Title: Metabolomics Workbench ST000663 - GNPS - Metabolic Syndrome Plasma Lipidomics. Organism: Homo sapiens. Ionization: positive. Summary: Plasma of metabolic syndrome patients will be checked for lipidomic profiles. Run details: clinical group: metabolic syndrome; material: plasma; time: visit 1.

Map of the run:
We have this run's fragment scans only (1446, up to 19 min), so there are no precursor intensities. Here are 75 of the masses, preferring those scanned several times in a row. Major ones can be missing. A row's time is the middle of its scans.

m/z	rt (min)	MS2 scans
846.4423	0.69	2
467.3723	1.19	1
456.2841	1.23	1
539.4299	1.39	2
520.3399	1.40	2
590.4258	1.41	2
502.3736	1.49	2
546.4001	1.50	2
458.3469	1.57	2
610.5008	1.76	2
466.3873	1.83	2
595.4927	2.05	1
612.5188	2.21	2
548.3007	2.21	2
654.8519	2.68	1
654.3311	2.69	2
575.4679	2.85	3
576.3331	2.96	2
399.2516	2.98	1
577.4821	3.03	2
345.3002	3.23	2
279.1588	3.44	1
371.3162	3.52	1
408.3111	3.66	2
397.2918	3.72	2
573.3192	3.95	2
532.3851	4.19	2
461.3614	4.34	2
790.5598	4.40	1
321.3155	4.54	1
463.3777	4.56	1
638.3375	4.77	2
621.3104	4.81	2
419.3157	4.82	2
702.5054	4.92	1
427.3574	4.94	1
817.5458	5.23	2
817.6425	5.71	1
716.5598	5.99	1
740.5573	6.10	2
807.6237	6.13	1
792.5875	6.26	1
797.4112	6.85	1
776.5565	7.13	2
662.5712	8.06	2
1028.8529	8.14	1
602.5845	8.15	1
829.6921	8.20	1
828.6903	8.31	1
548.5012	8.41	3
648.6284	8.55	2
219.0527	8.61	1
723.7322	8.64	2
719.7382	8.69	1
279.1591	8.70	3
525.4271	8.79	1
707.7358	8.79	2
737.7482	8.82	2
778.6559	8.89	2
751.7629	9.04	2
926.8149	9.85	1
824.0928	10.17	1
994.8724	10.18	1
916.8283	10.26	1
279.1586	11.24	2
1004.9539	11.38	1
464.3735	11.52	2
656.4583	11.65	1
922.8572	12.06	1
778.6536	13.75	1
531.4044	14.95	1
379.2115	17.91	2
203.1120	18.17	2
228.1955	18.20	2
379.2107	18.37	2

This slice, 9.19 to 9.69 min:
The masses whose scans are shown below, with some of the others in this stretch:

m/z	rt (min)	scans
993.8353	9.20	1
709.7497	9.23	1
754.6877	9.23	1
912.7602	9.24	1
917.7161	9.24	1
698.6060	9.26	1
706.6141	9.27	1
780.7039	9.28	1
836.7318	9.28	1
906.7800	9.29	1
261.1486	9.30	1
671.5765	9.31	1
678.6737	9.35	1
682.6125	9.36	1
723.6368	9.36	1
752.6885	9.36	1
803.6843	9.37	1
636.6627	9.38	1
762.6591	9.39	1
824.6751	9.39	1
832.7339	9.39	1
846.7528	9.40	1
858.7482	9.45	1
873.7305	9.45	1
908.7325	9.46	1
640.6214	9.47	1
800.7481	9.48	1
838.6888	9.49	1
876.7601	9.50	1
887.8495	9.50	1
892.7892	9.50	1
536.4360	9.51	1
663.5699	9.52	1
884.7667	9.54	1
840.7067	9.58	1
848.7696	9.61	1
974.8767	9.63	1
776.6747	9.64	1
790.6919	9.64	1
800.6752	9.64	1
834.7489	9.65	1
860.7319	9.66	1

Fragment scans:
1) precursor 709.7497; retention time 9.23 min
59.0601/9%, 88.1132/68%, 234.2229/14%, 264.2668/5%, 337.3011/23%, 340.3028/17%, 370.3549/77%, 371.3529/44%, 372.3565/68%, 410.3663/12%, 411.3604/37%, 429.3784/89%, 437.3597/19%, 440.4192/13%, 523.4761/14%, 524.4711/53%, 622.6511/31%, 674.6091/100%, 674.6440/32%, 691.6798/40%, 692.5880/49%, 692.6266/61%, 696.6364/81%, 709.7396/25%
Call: Low-mass fragments fit 88.1132 C5H14N+, 59.0601 C2H7N2+.

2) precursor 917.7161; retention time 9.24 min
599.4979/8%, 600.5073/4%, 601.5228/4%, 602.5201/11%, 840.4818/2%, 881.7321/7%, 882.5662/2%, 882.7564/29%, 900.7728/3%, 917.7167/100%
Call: Composition C57H98NaO7+; not identified further. Another ion of the same compound would help confirm this.

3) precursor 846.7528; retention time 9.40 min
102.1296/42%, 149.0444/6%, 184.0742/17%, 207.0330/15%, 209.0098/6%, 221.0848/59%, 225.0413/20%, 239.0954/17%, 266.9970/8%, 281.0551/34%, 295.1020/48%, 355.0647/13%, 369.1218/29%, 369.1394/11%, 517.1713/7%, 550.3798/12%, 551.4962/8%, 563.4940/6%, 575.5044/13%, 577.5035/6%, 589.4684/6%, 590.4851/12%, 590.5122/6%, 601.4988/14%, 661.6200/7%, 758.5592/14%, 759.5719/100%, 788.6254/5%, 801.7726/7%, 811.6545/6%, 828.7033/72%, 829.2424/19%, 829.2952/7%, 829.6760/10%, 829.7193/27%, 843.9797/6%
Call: Tentative composition C53H100NO6+.

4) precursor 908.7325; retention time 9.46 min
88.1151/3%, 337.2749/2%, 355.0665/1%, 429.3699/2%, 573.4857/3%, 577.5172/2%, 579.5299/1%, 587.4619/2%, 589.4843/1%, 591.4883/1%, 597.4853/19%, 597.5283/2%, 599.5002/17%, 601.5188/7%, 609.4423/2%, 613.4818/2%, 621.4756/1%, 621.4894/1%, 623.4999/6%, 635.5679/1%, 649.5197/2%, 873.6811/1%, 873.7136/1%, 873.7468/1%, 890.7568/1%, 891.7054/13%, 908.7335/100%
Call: Composition C57H98NO7+; not identified further.

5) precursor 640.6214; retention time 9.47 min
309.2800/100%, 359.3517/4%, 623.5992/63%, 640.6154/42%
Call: Assigned ions: 623.5992 C40H79O4+, 359.3517 C22H47O3+, 309.2800 C20H37O2+. [M+NH4]+ of C40H78O4; a weak lead is 3-tetracosanoyloxyhexadecanoic acid, CCCCCCCCCCCCCCCCCCCCCCCC(=O)OC(CCCCCCCCCCCCC)CC(=O)O or something close to it. Likely class: Fatty Acyls.
Chance of each structure for C40H78O4 [M+NH4]+:
3-tetracosanoyloxyhexadecanoic acid, CCCCCCCCCCCCCCCCCCCCCCCC(=O)OC(CCCCCCCCCCCCC)CC(=O)O (0.16)
3-docosanoyloxyoctadecanoic acid, CCCCCCCCCCCCCCCCCCCCCC(=O)OC(CCCCCCCCCCCCCCC)CC(=O)O (0.12)
3-icosanoyloxyicosanoic acid, CCCCCCCCCCCCCCCCCCCC(=O)OC(CCCCCCCCCCCCCCCCC)CC(=O)O (0.07)
7-docosanoyloxyoctadecanoic acid, CCCCCCCCCCCCCCCCCCCCCC(=O)OC(CCCCCCCCCCC)CCCCCC(=O)O (0.05)
3-octadecanoyloxydocosanoic acid, CCCCCCCCCCCCCCCCCCCC(CC(=O)O)OC(=O)CCCCCCCCCCCCCCCCC (0.03)
none of these (0.57)

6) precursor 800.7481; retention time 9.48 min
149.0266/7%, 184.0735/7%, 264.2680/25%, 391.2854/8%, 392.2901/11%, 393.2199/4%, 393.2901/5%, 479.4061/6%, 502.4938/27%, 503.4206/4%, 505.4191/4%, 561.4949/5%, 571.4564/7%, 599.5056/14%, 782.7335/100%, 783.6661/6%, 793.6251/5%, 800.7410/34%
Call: Tentative composition C52H98NO4+. This scan alone may not settle the call.

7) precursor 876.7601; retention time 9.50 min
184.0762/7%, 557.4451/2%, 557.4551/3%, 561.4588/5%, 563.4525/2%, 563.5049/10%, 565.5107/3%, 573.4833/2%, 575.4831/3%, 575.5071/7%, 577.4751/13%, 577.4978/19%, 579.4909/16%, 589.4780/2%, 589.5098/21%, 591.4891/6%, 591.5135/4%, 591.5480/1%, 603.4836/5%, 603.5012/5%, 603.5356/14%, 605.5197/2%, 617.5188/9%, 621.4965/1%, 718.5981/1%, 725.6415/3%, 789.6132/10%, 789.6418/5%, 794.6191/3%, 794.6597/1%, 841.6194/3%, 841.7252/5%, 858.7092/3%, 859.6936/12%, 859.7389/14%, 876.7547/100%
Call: Mass differences fit NH3 to 859.7389, H2O + NH3 to 841.7252.

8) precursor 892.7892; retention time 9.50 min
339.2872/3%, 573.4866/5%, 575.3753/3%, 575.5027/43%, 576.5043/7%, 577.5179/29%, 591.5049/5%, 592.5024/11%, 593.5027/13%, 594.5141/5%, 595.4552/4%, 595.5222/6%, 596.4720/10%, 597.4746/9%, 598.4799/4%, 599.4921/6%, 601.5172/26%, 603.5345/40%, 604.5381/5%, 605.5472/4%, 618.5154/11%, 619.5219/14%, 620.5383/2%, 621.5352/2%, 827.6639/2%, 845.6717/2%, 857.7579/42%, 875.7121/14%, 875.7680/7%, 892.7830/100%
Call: Mass differences fit NH3 to 875.7680, H2O + NH3 to 857.7579.

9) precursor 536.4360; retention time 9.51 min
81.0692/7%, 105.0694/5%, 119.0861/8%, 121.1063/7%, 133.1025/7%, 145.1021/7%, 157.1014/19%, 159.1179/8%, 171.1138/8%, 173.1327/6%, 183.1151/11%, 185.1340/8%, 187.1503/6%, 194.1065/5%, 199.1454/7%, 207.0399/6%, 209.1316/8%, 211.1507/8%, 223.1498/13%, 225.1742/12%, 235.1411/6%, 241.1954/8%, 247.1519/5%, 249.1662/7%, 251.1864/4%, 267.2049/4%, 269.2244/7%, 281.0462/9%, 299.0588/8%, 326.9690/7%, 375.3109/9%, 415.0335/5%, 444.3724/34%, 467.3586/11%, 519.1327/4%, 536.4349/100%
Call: Low-mass fragments fit 159.1179 C12H15+, 157.1014 C12H13+, 145.1021 C11H13+, 119.0861 C9H11+, 81.0692 C6H9+.

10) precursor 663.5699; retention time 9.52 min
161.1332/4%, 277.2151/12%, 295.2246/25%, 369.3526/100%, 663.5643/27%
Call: Ion C45H75O3+, likely [M+H]+ of C45H74O3; structure open. Likely class: Steroids and steroid derivatives.
Chance of each structure for C45H74O3 [M+H]+:
CCCCCc1oc(CCCCCCC(=O)OC2CCC3(C)C(=CCC4C3CCC3(C)C(C(C)CCCC(C)C)CCC43)C2)c(C)c1C (0.14)
none of these (0.86)

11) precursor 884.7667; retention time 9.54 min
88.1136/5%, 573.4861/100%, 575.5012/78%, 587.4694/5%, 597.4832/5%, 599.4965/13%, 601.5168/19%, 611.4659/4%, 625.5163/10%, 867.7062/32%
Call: Lipid: TG 53:5 (C56H98O6, [M+NH4]+).

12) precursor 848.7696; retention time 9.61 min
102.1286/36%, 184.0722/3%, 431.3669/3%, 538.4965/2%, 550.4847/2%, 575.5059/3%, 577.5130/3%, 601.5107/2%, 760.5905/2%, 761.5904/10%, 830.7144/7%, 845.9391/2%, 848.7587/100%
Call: Tentative composition C53H102NO6+. Likely class: Glycerolipids. This scan alone may not settle the call.

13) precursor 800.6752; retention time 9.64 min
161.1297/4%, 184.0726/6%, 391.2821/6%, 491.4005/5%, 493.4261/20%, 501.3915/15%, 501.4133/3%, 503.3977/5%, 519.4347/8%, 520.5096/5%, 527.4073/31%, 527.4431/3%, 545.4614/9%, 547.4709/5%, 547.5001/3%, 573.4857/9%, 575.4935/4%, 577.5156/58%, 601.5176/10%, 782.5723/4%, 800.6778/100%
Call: Tentative composition C48H91NNaO6+. Another ion of the same compound would help confirm this.

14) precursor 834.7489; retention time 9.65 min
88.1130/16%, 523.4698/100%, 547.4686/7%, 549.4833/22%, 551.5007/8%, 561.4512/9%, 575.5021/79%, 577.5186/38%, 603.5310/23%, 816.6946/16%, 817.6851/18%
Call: Composition C52H100NO6+; not identified further. This scan alone may not settle the call.

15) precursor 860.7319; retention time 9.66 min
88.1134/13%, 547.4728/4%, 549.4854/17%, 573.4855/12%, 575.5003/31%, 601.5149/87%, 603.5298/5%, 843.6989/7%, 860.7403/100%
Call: Composition C53H98NO7+; not identified further. This scan alone may not settle the call.

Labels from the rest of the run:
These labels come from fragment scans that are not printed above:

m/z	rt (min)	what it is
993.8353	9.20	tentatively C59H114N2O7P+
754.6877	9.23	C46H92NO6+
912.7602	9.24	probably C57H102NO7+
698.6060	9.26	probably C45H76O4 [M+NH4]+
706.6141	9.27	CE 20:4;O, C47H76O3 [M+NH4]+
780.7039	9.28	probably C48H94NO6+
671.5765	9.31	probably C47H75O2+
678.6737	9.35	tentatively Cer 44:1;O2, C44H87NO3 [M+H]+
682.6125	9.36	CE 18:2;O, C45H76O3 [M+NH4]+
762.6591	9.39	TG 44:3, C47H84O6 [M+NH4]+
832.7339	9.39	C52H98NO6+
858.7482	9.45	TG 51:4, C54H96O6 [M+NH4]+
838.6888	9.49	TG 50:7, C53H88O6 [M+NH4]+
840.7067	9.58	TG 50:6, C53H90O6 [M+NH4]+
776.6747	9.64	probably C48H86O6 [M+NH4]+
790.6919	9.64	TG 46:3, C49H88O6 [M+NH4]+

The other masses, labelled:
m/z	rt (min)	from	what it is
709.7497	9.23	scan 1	unlabelled
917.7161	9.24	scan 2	probably C57H98NaO7+
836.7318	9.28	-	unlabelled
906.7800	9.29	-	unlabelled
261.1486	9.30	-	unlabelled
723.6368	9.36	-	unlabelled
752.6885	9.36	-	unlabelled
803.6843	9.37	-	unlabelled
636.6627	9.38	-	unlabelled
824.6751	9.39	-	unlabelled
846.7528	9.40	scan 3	tentatively C53H100NO6+
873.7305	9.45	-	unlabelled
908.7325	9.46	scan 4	probably C57H98NO7+
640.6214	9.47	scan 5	tentatively 3-tetracosanoyloxyhexadecanoic acid or an isomer, C40H78O4 [M+NH4]+
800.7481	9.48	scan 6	tentatively C52H98NO4+
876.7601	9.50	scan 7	unlabelled
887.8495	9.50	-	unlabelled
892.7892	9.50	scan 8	unlabelled
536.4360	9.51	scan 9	unlabelled
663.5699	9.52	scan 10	probably C45H74O3 [M+H]+
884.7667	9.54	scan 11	TG 53:5, C56H98O6 [M+NH4]+
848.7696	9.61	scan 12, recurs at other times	tentatively C53H102NO6+ (perhaps background, or a peak's tail)
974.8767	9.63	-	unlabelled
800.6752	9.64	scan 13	tentatively C48H91NNaO6+
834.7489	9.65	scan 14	probably C52H100NO6+
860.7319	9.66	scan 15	probably C53H98NO7+